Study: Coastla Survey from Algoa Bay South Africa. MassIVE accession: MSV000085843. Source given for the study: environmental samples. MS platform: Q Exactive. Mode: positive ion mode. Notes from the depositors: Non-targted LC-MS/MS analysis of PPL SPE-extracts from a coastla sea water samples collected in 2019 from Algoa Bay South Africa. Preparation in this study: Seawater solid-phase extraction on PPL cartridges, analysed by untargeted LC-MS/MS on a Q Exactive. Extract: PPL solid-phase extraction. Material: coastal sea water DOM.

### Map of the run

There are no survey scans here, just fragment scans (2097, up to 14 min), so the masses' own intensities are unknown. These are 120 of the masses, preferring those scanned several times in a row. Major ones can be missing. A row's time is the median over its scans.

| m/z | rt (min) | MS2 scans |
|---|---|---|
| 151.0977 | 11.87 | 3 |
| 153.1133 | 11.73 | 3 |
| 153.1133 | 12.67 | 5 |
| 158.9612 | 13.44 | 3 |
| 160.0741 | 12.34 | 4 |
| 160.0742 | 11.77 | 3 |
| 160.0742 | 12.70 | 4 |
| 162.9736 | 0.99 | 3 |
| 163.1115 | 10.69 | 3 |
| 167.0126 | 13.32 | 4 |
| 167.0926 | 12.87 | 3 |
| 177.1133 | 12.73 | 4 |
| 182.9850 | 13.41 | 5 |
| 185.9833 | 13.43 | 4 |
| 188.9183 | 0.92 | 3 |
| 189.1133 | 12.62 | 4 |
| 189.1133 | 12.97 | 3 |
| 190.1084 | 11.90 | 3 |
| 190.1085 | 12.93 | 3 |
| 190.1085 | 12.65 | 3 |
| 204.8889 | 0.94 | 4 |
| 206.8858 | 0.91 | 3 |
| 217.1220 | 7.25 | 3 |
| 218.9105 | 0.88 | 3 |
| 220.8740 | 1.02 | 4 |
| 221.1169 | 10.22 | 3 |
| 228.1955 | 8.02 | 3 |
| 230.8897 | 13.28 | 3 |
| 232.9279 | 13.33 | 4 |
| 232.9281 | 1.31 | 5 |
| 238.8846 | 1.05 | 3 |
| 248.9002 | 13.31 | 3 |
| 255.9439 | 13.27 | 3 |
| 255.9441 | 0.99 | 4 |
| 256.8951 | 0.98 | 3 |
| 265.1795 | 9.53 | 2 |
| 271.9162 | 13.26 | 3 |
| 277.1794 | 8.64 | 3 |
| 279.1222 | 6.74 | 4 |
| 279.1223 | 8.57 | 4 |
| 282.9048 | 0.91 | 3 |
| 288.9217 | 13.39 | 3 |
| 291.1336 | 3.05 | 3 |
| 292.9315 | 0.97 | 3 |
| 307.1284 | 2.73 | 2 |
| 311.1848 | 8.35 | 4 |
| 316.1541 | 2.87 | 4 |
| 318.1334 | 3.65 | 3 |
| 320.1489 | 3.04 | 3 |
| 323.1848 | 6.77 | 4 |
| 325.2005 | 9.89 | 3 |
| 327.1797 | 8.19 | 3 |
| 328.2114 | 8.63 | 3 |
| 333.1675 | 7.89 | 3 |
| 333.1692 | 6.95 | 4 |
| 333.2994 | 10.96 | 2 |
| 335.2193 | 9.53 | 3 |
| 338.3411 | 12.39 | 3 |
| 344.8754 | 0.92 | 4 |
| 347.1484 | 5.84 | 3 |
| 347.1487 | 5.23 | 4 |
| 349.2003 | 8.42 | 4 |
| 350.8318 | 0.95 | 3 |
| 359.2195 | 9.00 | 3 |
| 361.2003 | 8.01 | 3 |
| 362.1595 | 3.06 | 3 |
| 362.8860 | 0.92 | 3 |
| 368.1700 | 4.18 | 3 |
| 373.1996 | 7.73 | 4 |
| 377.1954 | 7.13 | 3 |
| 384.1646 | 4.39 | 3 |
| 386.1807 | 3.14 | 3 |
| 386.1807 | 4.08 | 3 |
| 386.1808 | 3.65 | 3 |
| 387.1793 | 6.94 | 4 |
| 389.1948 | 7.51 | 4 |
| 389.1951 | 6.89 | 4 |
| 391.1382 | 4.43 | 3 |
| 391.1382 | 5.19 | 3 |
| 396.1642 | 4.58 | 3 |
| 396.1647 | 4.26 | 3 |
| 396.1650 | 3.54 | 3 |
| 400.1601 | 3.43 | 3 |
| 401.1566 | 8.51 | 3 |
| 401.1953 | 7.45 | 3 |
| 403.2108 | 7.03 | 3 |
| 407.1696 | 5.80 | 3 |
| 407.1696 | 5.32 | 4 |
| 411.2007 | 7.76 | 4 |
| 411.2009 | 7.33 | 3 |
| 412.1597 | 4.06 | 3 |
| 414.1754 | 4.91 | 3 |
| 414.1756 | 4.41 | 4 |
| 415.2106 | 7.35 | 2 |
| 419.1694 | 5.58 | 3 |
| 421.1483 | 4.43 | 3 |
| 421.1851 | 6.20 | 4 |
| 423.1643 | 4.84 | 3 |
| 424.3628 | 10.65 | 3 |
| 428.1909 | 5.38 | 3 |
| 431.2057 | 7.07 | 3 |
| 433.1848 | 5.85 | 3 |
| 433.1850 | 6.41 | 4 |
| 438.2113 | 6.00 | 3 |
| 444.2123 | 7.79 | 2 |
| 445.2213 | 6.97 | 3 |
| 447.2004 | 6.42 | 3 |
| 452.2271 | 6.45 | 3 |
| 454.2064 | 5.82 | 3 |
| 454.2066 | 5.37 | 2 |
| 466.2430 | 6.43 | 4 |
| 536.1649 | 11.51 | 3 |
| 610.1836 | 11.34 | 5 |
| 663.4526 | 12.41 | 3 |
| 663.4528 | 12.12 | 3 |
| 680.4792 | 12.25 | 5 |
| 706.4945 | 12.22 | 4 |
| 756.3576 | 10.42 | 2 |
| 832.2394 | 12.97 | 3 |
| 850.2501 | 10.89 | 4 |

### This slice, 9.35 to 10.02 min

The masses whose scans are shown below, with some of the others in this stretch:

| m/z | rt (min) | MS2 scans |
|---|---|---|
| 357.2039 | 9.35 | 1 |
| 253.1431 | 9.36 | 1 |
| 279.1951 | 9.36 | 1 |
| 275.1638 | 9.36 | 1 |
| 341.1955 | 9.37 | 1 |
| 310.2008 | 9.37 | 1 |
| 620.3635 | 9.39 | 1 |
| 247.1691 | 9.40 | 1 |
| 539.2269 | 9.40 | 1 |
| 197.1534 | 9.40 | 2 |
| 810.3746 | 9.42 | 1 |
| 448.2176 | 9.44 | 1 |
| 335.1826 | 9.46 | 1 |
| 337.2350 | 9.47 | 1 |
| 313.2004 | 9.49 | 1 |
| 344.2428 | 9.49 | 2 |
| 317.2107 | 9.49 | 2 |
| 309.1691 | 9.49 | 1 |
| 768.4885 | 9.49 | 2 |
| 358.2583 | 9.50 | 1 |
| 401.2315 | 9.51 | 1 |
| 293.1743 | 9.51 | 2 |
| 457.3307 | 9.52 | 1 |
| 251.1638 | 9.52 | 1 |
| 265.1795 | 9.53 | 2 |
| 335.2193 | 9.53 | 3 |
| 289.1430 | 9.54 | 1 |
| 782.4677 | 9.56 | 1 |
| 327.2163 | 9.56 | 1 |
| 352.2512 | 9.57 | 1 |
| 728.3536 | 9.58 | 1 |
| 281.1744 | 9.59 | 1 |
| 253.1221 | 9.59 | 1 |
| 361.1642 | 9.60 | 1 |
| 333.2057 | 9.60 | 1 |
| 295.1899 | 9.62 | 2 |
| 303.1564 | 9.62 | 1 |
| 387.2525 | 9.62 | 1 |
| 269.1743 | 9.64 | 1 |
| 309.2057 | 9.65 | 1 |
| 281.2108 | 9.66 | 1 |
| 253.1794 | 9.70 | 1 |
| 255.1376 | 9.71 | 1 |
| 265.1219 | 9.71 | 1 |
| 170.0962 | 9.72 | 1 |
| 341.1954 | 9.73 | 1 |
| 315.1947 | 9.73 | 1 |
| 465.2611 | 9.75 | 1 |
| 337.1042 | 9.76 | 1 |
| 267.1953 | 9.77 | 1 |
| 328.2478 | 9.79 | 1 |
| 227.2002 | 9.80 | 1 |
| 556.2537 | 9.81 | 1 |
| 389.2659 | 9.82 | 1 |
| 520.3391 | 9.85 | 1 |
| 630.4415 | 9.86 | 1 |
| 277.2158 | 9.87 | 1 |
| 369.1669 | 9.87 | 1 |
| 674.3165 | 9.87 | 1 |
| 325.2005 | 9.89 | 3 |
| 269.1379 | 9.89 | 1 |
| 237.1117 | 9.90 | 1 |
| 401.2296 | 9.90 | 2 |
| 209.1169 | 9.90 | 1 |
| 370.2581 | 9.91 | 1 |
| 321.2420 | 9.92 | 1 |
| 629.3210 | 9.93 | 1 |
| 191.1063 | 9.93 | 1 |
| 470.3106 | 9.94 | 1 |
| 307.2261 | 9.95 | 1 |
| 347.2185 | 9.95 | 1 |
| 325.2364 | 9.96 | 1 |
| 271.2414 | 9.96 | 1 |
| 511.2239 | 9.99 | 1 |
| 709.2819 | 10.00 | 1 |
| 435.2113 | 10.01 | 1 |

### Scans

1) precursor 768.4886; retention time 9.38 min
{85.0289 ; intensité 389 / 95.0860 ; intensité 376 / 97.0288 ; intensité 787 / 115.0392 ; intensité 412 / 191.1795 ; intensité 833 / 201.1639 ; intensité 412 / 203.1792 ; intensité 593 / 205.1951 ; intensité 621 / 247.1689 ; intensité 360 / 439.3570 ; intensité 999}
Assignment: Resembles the [M+NH4]+ spectrum of Zingibroside R1 (CC1(C)CCC2(C(=O)O)CCC3(C)C(=CCC4C5(C)CCC(OC6OC(C(=O)O)C(O)C(O)C6OC6OC(CO)C(O)C(O)C6O)C(C)(C)C5CCC43C)C2C1, m/z 812.4791); the precursor differs by -CO2. (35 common, 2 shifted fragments) Likely C41H66O12, observed as [M+NH4]+. Most simply a carboxyl group missing, position undetermined. Treat the relationship as a lead only.
Assigned peaks: m/z 85.0289 C4H5O2+ | m/z 95.0860 C7H11+ | m/z 97.0288 C5H5O2+ | m/z 115.0392 C5H7O3+ | m/z 191.1795 C14H23+ | m/z 201.1639 C15H21+ | m/z 203.1792 C15H23+ | m/z 205.1951 C15H25+ | m/z 247.1689 C16H23O2+ | m/z 439.3570 C30H47O2+

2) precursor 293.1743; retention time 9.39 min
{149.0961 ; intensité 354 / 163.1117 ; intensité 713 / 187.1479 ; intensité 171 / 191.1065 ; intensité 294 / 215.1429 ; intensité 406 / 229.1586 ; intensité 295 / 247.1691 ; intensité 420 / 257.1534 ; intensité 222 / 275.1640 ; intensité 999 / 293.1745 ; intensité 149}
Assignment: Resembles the [M+H]+ spectrum of Terrecyclic Acid (C=C1C(=O)CC2C3CCC(C(=O)O)C12CC3(C)C, m/z 249.1485); the precursor differs by +C2H4O. (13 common, 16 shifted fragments) Likely C17H24O4, observed as [M+H]+. The scaffold is a hypothesis.
Assigned peaks: m/z 149.0961 C10H13O+ | m/z 163.1117 C11H15O+ | m/z 187.1479 C14H19+ | m/z 191.1065 C12H15O2+ | m/z 215.1429 C15H19O+ (loss of C2H6O3) | m/z 229.1586 C16H21O+ (loss of CH2O2 + H2O) | m/z 247.1691 C16H23O2+ (loss of CH2O2) | m/z 257.1534 C17H21O2+ (loss of 2 H2O) | m/z 275.1640 C17H23O3+ (loss of H2O) | m/z 293.1745 C17H25O4+ (precursor)

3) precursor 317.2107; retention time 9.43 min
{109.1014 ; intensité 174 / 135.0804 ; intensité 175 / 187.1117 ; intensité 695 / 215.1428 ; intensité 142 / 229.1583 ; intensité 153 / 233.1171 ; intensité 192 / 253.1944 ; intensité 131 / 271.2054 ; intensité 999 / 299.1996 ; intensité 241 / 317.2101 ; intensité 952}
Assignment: The ion is C20H29O3+.
Assigned peaks: m/z 109.1014 C8H13+ | m/z 187.1117 C13H15O+ | m/z 215.1428 C15H19O+ | m/z 229.1583 C16H21O+ (loss of C4H8O2) | m/z 233.1171 C14H17O3+ (loss of C6H12) | m/z 271.2054 C19H27O+ (loss of CH2O2) | m/z 317.2101 C20H29O3+ (precursor)

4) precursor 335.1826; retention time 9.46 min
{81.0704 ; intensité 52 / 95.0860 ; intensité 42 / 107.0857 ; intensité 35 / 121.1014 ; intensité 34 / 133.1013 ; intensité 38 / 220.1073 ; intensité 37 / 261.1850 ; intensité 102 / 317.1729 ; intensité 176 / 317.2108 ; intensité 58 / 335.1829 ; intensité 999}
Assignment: Tentative composition C17H28NaO5+. A better scan would help confirm this.
Assigned peaks: m/z 81.0704 C6H9+ | m/z 95.0860 C7H11+ | m/z 107.0857 C8H11+ | m/z 121.1014 C9H13+ | m/z 261.1850 C17H25O2+ | m/z 317.1729 C17H26NaO4+ (loss of H2O) | m/z 335.1829 C17H28NaO5+ (precursor)

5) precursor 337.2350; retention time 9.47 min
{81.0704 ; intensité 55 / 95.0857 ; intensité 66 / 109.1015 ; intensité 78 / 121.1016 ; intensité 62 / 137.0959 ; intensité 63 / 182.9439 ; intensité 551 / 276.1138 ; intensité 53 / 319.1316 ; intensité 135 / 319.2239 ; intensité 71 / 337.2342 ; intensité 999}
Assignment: Small ions: 137.0959 C9H13O+, 121.1016 C9H13+, 109.1015 C8H13+, 95.0857 C7H11+, 81.0704 C6H9+. Formula: undetermined. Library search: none.

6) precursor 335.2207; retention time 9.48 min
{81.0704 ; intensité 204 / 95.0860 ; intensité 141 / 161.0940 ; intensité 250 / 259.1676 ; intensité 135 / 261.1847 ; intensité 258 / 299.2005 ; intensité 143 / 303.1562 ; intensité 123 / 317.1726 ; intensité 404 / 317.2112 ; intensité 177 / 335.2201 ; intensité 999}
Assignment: The ion is C20H31O4+.
Assigned peaks: m/z 81.0704 C6H9+ | m/z 95.0860 C7H11+ | m/z 261.1847 C17H25O2+ (loss of C3H6O2) | m/z 299.2005 C20H27O2+ (loss of 2 H2O) | m/z 317.2112 C20H29O3+ (loss of H2O) | m/z 335.2201 C20H31O4+ (precursor)

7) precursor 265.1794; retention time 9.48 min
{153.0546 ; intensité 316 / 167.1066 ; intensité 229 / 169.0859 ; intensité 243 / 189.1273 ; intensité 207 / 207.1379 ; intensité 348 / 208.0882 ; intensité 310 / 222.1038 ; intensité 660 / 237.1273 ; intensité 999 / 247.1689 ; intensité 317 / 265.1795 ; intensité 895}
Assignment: The ion is C16H25O3+.
Assigned peaks: m/z 153.0546 C8H9O3+ | m/z 167.1066 C10H15O2+ (loss of C6H10O) | m/z 169.0859 C9H13O3+ (loss of C7H12) | m/z 189.1273 C13H17O+ (loss of C3H8O2) | m/z 207.1379 C13H19O2+ (loss of C3H6O) | m/z 247.1689 C16H23O2+ (loss of H2O) | m/z 265.1795 C16H25O3+ (precursor)

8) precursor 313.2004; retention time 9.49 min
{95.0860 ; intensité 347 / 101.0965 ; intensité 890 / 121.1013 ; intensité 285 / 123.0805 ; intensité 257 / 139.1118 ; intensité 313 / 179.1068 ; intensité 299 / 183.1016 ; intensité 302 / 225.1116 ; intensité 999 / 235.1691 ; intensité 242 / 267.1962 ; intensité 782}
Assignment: C17H29O5+; most likely C17H28O5 as [M+H]+. No structure assigned.
Assigned peaks: m/z 95.0860 C7H11+ | m/z 101.0965 C6H13O+ | m/z 121.1013 C9H13+ | m/z 123.0805 C8H11O+ | m/z 139.1118 C9H15O+ | m/z 179.1068 C11H15O2+ | m/z 183.1016 C10H15O3+ | m/z 225.1116 C12H17O4+ (loss of C5H12O) | m/z 235.1691 C15H23O2+ (loss of C2H6O3) | m/z 267.1962 C16H27O3+ (loss of CH2O2)

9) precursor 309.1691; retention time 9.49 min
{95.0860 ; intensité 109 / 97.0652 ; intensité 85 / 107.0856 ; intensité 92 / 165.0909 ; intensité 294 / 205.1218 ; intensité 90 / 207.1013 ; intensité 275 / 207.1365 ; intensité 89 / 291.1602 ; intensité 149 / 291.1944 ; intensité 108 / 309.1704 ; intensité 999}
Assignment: The ion is C17H25O5+.
Assigned peaks: m/z 95.0860 C7H11+ | m/z 97.0652 C6H9O+ | m/z 107.0856 C8H11+ | m/z 165.0909 C10H13O2+ | m/z 205.1218 C13H17O2+ | m/z 207.1013 C12H15O3+ | m/z 291.1602 C17H23O4+ (loss of H2O) | m/z 309.1704 C17H25O5+ (precursor)

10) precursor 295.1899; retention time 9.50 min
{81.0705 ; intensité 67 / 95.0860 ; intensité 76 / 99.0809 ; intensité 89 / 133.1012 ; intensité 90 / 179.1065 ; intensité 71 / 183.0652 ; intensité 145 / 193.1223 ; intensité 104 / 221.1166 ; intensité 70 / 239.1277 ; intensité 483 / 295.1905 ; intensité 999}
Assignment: C17H27O4+; most likely C17H26O4 as [M+H]+. No structure assigned.
Assigned peaks: m/z 81.0705 C6H9+ | m/z 95.0860 C7H11+ | m/z 99.0809 C6H11O+ | m/z 179.1065 C11H15O2+ | m/z 183.0652 C9H11O4+ | m/z 193.1223 C12H17O2+ | m/z 239.1277 C13H19O4+ (loss of C4H8) | m/z 295.1905 C17H27O4+ (precursor)

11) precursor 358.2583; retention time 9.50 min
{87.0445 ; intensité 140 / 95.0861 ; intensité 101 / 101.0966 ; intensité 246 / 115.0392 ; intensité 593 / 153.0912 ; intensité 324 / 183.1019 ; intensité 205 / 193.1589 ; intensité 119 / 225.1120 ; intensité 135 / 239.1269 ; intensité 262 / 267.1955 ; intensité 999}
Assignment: Tentative composition C19H36NO5+.
Assigned peaks: m/z 87.0445 C4H7O2+ | m/z 95.0861 C7H11+ | m/z 101.0966 C6H13O+ | m/z 115.0392 C5H7O3+ | m/z 153.0912 C9H13O2+ | m/z 183.1019 C10H15O3+ | m/z 193.1589 C13H21O+ | m/z 267.1955 C16H27O3+ (loss of C3H9NO2)

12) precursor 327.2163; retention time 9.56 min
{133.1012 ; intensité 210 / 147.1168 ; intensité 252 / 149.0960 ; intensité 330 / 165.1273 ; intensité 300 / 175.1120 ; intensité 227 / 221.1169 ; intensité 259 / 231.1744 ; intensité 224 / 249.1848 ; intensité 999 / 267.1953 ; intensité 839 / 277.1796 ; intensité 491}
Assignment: C18H31O5+; most likely C18H30O5 as [M+H]+. No structure assigned.
Assigned peaks: m/z 147.1168 C11H15+ | m/z 149.0960 C10H13O+ | m/z 165.1273 C11H17O+ | m/z 175.1120 C12H15O+ | m/z 231.1744 C16H23O+ | m/z 249.1848 C16H25O2+ (loss of C2H6O3) | m/z 267.1953 C16H27O3+ (loss of C2H4O2) | m/z 277.1796 C17H25O3+

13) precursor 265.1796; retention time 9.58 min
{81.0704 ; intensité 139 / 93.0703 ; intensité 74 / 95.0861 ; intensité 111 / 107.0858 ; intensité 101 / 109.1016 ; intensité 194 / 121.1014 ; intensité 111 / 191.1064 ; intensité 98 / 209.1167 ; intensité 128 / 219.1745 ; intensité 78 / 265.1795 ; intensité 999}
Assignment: The ion is C16H25O3+.
Assigned peaks: m/z 81.0704 C6H9+ | m/z 93.0703 C7H9+ | m/z 95.0861 C7H11+ | m/z 107.0858 C8H11+ | m/z 109.1016 C8H13+ | m/z 121.1014 C9H13+ | m/z 191.1064 C12H15O2+ (loss of C4H10O) | m/z 209.1167 C12H17O3+ (loss of C4H8) | m/z 219.1745 C15H23O+ (loss of CH2O2) | m/z 265.1795 C16H25O3+ (precursor)

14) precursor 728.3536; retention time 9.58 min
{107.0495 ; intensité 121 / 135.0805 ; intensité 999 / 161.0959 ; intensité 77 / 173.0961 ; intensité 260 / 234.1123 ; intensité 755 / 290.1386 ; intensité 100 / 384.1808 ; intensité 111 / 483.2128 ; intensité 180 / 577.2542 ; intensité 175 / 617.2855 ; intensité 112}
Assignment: C41H50N3O9+; most likely C41H46N2O9 as [M+NH4]+. No structure assigned. Likely class: Benzene and substituted derivatives.
Assigned peaks: m/z 107.0495 C7H7O+ | m/z 173.0961 C12H13O+ | m/z 234.1123 C13H16NO3+ | m/z 290.1386 C16H20NO4+ | m/z 384.1808 C22H26NO5+ | m/z 483.2128 C26H31N2O7+ | m/z 577.2542 C32H37N2O8+ | m/z 617.2855 C35H41N2O8+

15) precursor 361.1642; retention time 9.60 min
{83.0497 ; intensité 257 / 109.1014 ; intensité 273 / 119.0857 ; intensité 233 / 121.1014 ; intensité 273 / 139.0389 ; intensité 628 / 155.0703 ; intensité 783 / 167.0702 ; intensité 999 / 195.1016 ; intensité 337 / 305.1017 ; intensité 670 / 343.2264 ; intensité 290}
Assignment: C20H25O6+; most likely C20H24O6 as [M+H]+. No structure assigned.
Assigned peaks: m/z 83.0497 C5H7O+ | m/z 109.1014 C8H13+ | m/z 119.0857 C9H11+ | m/z 121.1014 C9H13+ | m/z 139.0389 C7H7O3+ | m/z 155.0703 C8H11O3+ | m/z 167.0702 C9H11O3+ | m/z 195.1016 C11H15O3+ | m/z 305.1017 C16H17O6+ (loss of C4H8)

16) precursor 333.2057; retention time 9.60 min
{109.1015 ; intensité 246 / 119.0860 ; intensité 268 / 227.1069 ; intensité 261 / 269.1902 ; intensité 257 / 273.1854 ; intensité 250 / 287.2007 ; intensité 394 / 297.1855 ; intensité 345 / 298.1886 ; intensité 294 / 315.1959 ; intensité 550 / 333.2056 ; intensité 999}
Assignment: C20H29O4+; most likely C20H28O4 as [M+H]+. No structure assigned.
Assigned peaks: m/z 109.1015 C8H13+ | m/z 119.0860 C9H11+ | m/z 269.1902 C19H25O+ (loss of CH2O2 + H2O) | m/z 273.1854 C18H25O2+ (loss of C2H4O2) | m/z 287.2007 C19H27O2+ (loss of CH2O2) | m/z 297.1855 C20H25O2+ (loss of 2 H2O) | m/z 315.1959 C20H27O3+ (loss of H2O) | m/z 333.2056 C20H29O4+ (precursor)

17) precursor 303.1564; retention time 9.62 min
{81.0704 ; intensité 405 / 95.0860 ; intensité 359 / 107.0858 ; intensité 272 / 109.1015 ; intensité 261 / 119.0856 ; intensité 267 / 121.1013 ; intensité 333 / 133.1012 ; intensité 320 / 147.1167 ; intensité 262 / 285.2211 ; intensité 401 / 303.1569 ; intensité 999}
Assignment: C16H24NaO4+; most likely C16H24O4 as [M+Na]+. No structure assigned. This ion alone may not settle the call.
Assigned peaks: m/z 81.0704 C6H9+ | m/z 95.0860 C7H11+ | m/z 107.0858 C8H11+ | m/z 109.1015 C8H13+ | m/z 119.0856 C9H11+ | m/z 121.1013 C9H13+ | m/z 147.1167 C11H15+ | m/z 303.1569 C16H24NaO4+ (precursor)

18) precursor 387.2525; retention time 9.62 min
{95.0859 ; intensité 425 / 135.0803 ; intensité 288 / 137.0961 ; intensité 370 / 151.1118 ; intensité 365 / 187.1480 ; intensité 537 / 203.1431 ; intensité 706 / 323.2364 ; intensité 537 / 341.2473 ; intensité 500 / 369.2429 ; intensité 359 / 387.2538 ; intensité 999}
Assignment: C24H35O4+; most likely C24H34O4 as [M+H]+. No structure assigned. Likely class: Steroids and steroid derivatives.
Assigned peaks: m/z 95.0859 C7H11+ | m/z 137.0961 C9H13O+ | m/z 151.1118 C10H15O+ | m/z 187.1480 C14H19+ | m/z 203.1431 C14H19O+ | m/z 323.2364 C23H31O+ (loss of CH2O2 + H2O) | m/z 341.2473 C23H33O2+ (loss of CH2O2) | m/z 369.2429 C24H33O3+ (loss of H2O) | m/z 387.2538 C24H35O4+ (precursor)

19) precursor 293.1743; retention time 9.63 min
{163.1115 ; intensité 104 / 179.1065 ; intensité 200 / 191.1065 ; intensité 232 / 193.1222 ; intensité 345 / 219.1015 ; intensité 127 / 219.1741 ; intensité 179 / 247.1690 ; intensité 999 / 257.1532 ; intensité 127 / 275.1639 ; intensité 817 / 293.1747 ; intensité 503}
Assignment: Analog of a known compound (CC(C(=O)O)=C1CCC2(C)CCC(=O)C(C)C2C1=O); mass difference +28.0313, +C2H4. 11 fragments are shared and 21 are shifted. So [M+H]+ of C17H24O4. The scaffold is a hypothesis.
Assigned peaks: m/z 163.1115 C11H15O+ | m/z 179.1065 C11H15O2+ | m/z 191.1065 C12H15O2+ | m/z 219.1741 C15H23O+ (loss of C2H2O3) | m/z 247.1690 C16H23O2+ (loss of CH2O2) | m/z 257.1532 C17H21O2+ (loss of 2 H2O) | m/z 275.1639 C17H23O3+ (loss of H2O) | m/z 293.1747 C17H25O4+ (precursor)

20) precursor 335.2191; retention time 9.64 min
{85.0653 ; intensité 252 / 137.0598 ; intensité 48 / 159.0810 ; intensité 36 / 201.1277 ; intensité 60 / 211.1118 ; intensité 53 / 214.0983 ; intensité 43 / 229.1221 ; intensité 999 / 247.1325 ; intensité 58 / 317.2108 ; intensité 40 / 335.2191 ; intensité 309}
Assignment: Small ions: 85.0653 C5H9O+. Formula: undetermined. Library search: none.

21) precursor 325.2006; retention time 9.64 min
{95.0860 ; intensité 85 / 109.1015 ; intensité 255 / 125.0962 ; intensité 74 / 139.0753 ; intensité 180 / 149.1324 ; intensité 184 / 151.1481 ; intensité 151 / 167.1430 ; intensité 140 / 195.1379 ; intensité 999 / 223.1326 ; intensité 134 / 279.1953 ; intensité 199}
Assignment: The ion is C18H29O5+.
Assigned peaks: m/z 95.0860 C7H11+ | m/z 109.1015 C8H13+ | m/z 125.0962 C8H13O+ | m/z 139.0753 C8H11O2+ | m/z 149.1324 C11H17+ | m/z 151.1481 C11H19+ | m/z 167.1430 C11H19O+ | m/z 195.1379 C12H19O2+ | m/z 223.1326 C13H19O3+ | m/z 279.1953 C17H27O3+ (loss of CH2O2)

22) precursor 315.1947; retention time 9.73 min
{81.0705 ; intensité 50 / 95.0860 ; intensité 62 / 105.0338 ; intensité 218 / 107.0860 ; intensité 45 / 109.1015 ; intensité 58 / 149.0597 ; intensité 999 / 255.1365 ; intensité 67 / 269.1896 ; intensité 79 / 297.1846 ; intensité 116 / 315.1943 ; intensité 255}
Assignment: The ion is C20H27O3+.
Assigned peaks: m/z 81.0705 C6H9+ | m/z 95.0860 C7H11+ | m/z 105.0338 C7H5O+ | m/z 107.0860 C8H11+ | m/z 109.1015 C8H13+ | m/z 149.0597 C9H9O2+ | m/z 269.1896 C19H25O+ (loss of CH2O2) | m/z 297.1846 C20H25O2+ (loss of H2O) | m/z 315.1943 C20H27O3+ (precursor)

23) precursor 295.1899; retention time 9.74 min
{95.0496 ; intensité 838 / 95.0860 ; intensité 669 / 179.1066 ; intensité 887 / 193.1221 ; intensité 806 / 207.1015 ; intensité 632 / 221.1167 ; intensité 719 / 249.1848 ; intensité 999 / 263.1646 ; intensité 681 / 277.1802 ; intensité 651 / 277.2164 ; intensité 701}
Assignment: The ion is C17H27O4+.
Assigned peaks: m/z 95.0496 C6H7O+ | m/z 95.0860 C7H11+ | m/z 179.1066 C11H15O2+ | m/z 193.1221 C12H17O2+ | m/z 207.1015 C12H15O3+ (loss of C5H12O) | m/z 221.1167 C13H17O3+ (loss of C4H10O) | m/z 249.1848 C16H25O2+ (loss of CH2O2) | m/z 263.1646 C16H23O3+ (loss of CH4O) | m/z 277.1802 C17H25O3+ (loss of H2O)

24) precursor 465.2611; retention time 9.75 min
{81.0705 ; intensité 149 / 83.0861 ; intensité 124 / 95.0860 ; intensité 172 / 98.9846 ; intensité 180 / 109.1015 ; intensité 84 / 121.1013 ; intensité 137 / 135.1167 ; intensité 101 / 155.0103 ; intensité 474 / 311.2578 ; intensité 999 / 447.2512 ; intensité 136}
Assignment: A weak lead: LPG 16:1, C22H43O9P, [M+H-H2O]+.
Assigned peaks: m/z 81.0705 C6H9+ | m/z 83.0861 C6H11+ | m/z 95.0860 C7H11+ | m/z 98.9846 H4O4P+ | m/z 109.1015 C8H13+ | m/z 121.1013 C9H13+ | m/z 135.1167 C10H15+ | m/z 155.0103 C3H8O5P+ | m/z 311.2578 C19H35O3+ | m/z 447.2512 C22H40O7P+ (loss of H2O)

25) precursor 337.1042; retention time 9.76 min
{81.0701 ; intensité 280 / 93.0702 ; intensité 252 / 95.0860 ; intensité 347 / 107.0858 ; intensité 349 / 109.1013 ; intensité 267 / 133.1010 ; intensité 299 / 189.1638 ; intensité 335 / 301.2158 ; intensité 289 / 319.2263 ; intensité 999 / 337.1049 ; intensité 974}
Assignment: Tentative composition C18H18NaO5+.
Assigned peaks: m/z 81.0701 C6H9+ | m/z 93.0702 C7H9+ | m/z 95.0860 C7H11+ | m/z 107.0858 C8H11+ | m/z 109.1013 C8H13+ | m/z 337.1049 C18H18NaO5+ (precursor)

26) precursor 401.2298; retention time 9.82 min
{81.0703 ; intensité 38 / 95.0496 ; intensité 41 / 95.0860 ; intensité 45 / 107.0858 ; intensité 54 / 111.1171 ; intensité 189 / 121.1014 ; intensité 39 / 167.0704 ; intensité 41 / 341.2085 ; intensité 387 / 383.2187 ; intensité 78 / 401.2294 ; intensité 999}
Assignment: C22H34NaO5+; most likely C22H34O5 as [M+Na]+. No structure assigned.
Assigned peaks: m/z 81.0703 C6H9+ | m/z 95.0496 C6H7O+ | m/z 95.0860 C7H11+ | m/z 107.0858 C8H11+ | m/z 111.1171 C8H15+ | m/z 121.1014 C9H13+ | m/z 167.0704 C9H11O3+ | m/z 341.2085 C20H30NaO3+ (loss of C2H4O2) | m/z 383.2187 C22H32NaO4+ (loss of H2O) | m/z 401.2294 C22H34NaO5+ (precursor)

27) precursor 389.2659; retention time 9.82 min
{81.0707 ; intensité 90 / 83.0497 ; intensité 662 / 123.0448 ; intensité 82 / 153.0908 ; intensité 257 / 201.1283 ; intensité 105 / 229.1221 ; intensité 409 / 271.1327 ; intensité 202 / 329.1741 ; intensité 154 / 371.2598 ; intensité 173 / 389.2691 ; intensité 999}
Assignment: Small ions: 123.0448 C7H7O2+, 83.0497 C5H7O+. Formula: undetermined. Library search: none.

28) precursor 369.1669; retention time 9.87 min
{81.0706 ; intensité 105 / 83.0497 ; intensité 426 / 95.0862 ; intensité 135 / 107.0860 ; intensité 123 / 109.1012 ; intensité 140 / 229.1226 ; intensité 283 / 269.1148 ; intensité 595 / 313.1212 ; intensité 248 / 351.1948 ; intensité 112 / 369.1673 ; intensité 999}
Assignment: C20H26NaO5+; most likely C20H26O5 as [M+Na]+. No structure assigned.
Assigned peaks: m/z 81.0706 C6H9+ | m/z 83.0497 C5H7O+ | m/z 95.0862 C7H11+ | m/z 107.0860 C8H11+ | m/z 109.1012 C8H13+ | m/z 229.1226 C15H17O2+ | m/z 269.1148 C15H18NaO3+ | m/z 369.1673 C20H26NaO5+ (precursor)

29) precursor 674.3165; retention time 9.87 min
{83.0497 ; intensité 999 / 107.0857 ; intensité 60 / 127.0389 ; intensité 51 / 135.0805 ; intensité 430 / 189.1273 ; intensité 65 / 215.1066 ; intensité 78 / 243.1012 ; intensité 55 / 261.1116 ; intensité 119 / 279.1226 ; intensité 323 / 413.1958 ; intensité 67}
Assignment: C35H48NO12+; most likely C35H44O12 as [M+NH4]+. No structure assigned. Likely class: Prenol lipids.
Assigned peaks: m/z 83.0497 C5H7O+ | m/z 107.0857 C8H11+ | m/z 127.0389 C6H7O3+ | m/z 189.1273 C13H17O+ | m/z 215.1066 C14H15O2+ | m/z 243.1012 C15H15O3+ | m/z 261.1116 C15H17O4+ | m/z 279.1226 C15H19O5+ | m/z 413.1958 C24H29O6+

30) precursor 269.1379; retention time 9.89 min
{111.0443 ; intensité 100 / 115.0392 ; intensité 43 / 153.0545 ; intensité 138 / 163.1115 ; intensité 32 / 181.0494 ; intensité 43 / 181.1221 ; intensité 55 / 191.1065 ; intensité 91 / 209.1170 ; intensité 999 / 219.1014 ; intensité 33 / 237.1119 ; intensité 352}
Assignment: The ion is C14H21O5+.
Assigned peaks: m/z 111.0443 C6H7O2+ | m/z 115.0392 C5H7O3+ | m/z 153.0545 C8H9O3+ | m/z 181.0494 C9H9O4+ (loss of C5H12O) | m/z 181.1221 C11H17O2+ (loss of C3H4O3) | m/z 191.1065 C12H15O2+ (loss of C2H6O3) | m/z 209.1170 C12H17O3+ (loss of C2H4O2) | m/z 237.1119 C13H17O4+ (loss of CH4O)

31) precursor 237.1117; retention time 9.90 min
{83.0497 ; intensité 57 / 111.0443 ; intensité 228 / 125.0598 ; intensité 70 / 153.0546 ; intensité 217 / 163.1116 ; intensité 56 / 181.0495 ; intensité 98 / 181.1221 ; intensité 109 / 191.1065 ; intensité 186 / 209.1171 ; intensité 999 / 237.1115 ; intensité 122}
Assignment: The ion is C13H17O4+.
Assigned peaks: m/z 83.0497 C5H7O+ | m/z 111.0443 C6H7O2+ | m/z 125.0598 C7H9O2+ | m/z 153.0546 C8H9O3+ (loss of C5H8O) | m/z 163.1116 C11H15O+ (loss of C2H2O3) | m/z 181.0495 C9H9O4+ (loss of C4H8) | m/z 181.1221 C11H17O2+ (loss of C2O2) | m/z 191.1065 C12H15O2+ (loss of CH2O2) | m/z 209.1171 C12H17O3+ (loss of CO) | m/z 237.1115 C13H17O4+ (precursor)

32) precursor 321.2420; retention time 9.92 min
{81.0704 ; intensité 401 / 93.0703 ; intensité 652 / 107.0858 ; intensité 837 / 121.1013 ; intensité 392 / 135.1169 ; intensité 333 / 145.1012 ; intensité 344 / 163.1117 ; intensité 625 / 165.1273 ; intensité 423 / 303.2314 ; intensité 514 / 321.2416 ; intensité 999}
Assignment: C20H33O3+; most likely C20H32O3 as [M+H]+. No structure assigned.
Ranked candidates for C20H32O3 [M+H]+: CC1=C(CCC(C)CC(=O)O)C2(C)CCCC(C)(C)C2C(=O)C1: 10% | 11-(3,4-dimethyl-5-propylfuran-2-yl)undec-10-enoic acid, CCCc1oc(C=CCCCCCCCCC(=O)O)c(C)c1C: 7% | not listed: 83%
Assigned peaks: m/z 81.0704 C6H9+ | m/z 93.0703 C7H9+ | m/z 107.0858 C8H11+ | m/z 121.1013 C9H13+ | m/z 135.1169 C10H15+ | m/z 145.1012 C11H13+ | m/z 163.1117 C11H15O+ | m/z 165.1273 C11H17O+ | m/z 303.2314 C20H31O2+ (loss of H2O) | m/z 321.2416 C20H33O3+ (precursor)

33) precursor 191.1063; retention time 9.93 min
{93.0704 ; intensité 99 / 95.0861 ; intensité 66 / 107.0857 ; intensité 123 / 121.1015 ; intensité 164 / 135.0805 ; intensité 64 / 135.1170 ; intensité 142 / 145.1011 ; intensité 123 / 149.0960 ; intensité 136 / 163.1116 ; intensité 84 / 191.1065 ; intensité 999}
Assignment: The ion is C12H15O2+.
Assigned peaks: m/z 93.0704 C7H9+ (loss of C5H6O2) | m/z 95.0861 C7H11+ (loss of C5H4O2) | m/z 107.0857 C8H11+ (loss of C4H4O2) | m/z 121.1015 C9H13+ (loss of C3H2O2) | m/z 135.1170 C10H15+ (loss of C2O2) | m/z 145.1011 C11H13+ (loss of CH2O2) | m/z 149.0960 C10H13O+ (loss of C2H2O) | m/z 163.1116 C11H15O+ (loss of CO) | m/z 191.1065 C12H15O2+ (precursor)

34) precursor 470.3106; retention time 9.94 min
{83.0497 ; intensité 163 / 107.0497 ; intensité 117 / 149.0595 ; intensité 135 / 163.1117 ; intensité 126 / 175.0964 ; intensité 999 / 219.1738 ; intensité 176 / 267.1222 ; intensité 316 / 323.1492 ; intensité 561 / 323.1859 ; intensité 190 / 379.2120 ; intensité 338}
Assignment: C25H44NO7+; most likely C25H40O7 as [M+NH4]+. No structure assigned.
Ranked candidates for C25H40O7 [M+NH4]+: CCC(=O)OCC(CO)(CO)COC(=O)CCc1cc(C(C)(C)C)c(O)c(C(C)(C)C)c1 (in silico): 20% | not listed: 80%
Assigned peaks: m/z 83.0497 C5H7O+ | m/z 107.0497 C7H7O+ | m/z 149.0595 C9H9O2+ | m/z 163.1117 C11H15O+ | m/z 175.0964 C8H15O4+ | m/z 219.1738 C15H23O+ | m/z 267.1222 C14H19O5+ | m/z 323.1859 C18H27O5+

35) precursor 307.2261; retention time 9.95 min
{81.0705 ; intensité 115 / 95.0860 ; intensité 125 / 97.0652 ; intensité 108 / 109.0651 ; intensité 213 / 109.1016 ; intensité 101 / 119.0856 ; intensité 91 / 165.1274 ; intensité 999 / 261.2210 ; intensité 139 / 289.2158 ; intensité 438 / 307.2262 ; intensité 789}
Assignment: The ion is C19H31O3+.
Ranked candidates for C19H30O3 [M+H]+: 9-(3-methyl-5-pentylfuran-2-yl)non-8-enoic acid, CCCCCc1cc(C)c(C=CCCCCCCC(=O)O)o1: 17% | not listed: 83%
Assigned peaks: m/z 81.0705 C6H9+ | m/z 95.0860 C7H11+ | m/z 97.0652 C6H9O+ | m/z 109.0651 C7H9O+ | m/z 109.1016 C8H13+ | m/z 119.0856 C9H11+ | m/z 165.1274 C11H17O+ | m/z 261.2210 C18H29O+ (loss of CH2O2) | m/z 289.2158 C19H29O2+ (loss of H2O) | m/z 307.2262 C19H31O3+ (precursor)

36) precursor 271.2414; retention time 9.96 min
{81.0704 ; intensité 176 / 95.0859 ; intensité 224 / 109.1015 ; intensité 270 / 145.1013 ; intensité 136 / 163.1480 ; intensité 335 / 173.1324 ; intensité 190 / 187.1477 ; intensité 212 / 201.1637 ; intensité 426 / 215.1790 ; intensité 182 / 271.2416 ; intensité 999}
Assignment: The ion is C20H31+.
Assigned peaks: m/z 81.0704 C6H9+ | m/z 95.0859 C7H11+ | m/z 109.1015 C8H13+ | m/z 145.1013 C11H13+ | m/z 163.1480 C12H19+ | m/z 173.1324 C13H17+ (loss of C7H14) | m/z 187.1477 C14H19+ (loss of C6H12) | m/z 201.1637 C15H21+ (loss of C5H10) | m/z 215.1790 C16H23+ (loss of C4H8) | m/z 271.2416 C20H31+ (precursor)

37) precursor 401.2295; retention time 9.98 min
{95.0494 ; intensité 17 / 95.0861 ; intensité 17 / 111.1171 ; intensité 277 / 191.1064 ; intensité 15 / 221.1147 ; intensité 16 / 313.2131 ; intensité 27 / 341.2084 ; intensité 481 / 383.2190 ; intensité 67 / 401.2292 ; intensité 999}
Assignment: C22H34NaO5+; most likely C22H34O5 as [M+Na]+. No structure assigned.
Assigned peaks: m/z 111.1171 C8H15+ | m/z 341.2084 C20H30NaO3+ (loss of C2H4O2) | m/z 383.2190 C22H32NaO4+ (loss of H2O) | m/z 401.2292 C22H34NaO5+ (precursor)

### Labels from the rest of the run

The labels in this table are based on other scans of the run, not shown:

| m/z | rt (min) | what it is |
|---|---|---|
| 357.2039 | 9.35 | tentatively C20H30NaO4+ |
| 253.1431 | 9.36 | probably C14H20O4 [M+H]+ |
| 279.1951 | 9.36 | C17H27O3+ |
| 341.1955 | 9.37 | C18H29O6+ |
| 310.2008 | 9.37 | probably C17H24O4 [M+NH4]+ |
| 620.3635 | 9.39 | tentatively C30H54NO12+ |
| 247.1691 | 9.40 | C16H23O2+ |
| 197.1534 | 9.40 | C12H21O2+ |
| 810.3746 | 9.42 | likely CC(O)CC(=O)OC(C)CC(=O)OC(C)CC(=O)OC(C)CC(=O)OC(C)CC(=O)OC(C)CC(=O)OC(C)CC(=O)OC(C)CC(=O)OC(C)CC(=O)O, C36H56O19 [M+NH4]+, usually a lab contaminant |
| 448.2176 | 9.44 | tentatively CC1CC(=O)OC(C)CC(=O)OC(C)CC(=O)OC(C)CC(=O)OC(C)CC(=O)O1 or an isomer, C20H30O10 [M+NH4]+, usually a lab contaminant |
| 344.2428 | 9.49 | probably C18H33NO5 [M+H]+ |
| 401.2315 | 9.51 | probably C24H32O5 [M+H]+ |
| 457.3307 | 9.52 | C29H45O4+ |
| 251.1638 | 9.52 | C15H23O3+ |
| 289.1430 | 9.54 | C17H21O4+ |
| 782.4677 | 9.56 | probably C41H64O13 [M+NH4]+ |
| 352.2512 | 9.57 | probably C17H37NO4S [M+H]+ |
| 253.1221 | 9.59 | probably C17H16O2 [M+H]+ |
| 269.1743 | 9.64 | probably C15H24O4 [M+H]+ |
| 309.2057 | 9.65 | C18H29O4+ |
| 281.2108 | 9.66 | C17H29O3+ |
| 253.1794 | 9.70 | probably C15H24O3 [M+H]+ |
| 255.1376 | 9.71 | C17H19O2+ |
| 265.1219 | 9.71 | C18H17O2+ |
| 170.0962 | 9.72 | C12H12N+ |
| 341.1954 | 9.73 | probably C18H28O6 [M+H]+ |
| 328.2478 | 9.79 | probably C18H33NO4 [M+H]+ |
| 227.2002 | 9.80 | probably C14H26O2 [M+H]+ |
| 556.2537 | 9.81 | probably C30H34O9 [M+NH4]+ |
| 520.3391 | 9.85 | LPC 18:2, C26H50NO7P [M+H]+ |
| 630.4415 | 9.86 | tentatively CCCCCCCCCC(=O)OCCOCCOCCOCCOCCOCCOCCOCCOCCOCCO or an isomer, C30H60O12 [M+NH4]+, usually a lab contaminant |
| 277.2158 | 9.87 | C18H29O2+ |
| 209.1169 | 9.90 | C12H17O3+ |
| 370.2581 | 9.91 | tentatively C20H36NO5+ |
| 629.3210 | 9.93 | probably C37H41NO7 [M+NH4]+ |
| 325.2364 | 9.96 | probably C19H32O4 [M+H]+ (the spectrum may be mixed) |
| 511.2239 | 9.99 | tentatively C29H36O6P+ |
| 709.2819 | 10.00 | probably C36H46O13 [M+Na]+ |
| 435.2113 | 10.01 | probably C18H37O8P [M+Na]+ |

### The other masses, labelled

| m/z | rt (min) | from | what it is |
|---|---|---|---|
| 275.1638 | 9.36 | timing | probably [M+H-H2O]+ of the molecule that gives 310.2008 (C17H24O4) |
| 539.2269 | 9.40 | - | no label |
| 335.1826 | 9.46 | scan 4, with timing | probably [M+Na]+ of the molecule that gives 313.2004 (C17H28O5) |
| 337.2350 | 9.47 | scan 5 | no label |
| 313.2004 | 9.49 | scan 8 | probably C17H28O5 [M+H]+ |
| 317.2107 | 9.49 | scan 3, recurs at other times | C20H29O3+ (perhaps background, or a peak's tail) |
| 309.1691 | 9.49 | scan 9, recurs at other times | C17H25O5+ (perhaps background, or a peak's tail) |
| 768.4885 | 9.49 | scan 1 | probably C41H66O12 [M+NH4]+ |
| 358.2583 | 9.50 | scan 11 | tentatively C19H36NO5+ |
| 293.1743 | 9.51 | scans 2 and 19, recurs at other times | probably C17H24O4 [M+H]+ (perhaps background, or a peak's tail) |
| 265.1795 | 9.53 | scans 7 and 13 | C16H25O3+ |
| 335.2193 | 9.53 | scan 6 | C20H31O4+ |
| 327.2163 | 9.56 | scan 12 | probably C18H30O5 [M+H]+ |
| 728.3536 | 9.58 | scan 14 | probably C41H46N2O9 [M+NH4]+ |
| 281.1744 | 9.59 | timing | probably [M+H]+ of the molecule that gives 303.1564 (C16H24O4) |
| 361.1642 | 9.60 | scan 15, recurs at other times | probably C20H24O6 [M+H]+ (perhaps background, or a peak's tail) |
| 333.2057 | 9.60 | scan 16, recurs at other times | probably C20H28O4 [M+H]+ (perhaps background, or a peak's tail) |
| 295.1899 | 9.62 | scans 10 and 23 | probably C17H26O4 [M+H]+ |
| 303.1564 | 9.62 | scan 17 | probably C16H24O4 [M+Na]+ |
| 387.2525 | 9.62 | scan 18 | probably C24H34O4 [M+H]+ |
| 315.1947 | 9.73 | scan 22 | C20H27O3+ |
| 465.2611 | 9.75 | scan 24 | tentatively LPG 16:1, C22H43O9P [M+H-H2O]+ |
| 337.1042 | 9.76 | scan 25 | tentatively C18H18NaO5+ |
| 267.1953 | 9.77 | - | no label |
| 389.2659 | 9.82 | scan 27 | no label |
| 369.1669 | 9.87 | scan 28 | probably C20H26O5 [M+Na]+ |
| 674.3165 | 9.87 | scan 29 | probably C35H44O12 [M+NH4]+ |
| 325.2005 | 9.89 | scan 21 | C18H29O5+ |
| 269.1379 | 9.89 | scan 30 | C14H21O5+ |
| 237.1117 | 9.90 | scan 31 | C13H17O4+ |
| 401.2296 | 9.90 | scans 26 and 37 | probably C22H34O5 [M+Na]+ |
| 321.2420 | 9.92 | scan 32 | probably C20H32O3 [M+H]+ |
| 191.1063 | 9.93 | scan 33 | C12H15O2+ |
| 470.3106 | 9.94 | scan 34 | probably C25H40O7 [M+NH4]+ |
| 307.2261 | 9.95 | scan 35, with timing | probably [M+H-H2O]+ of the molecule that gives 325.2364 (C19H32O4) |
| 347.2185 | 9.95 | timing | probably [M+Na]+ of the molecule that gives 325.2364 (C19H32O4) |
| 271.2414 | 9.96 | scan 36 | C20H31+ |

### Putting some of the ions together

- At 9.37 min, 2 masses probably come from one molecule, C17H24O4: 310.2008 [M+NH4]+ and 275.1638 [M+H-H2O]+.
- At 9.49 min, 2 masses probably come from one molecule, C17H28O5: 313.2004 [M+H]+ and 335.1826 [M+Na]+.
- At 9.62 min, 2 masses probably come from one molecule, C16H24O4: 303.1564 [M+Na]+ and 281.1744 [M+H]+.
- At 9.96 min, 3 masses probably come from one molecule, C19H32O4: 325.2364 [M+H]+, 347.2185 [M+Na]+ and 307.2261 [M+H-H2O]+.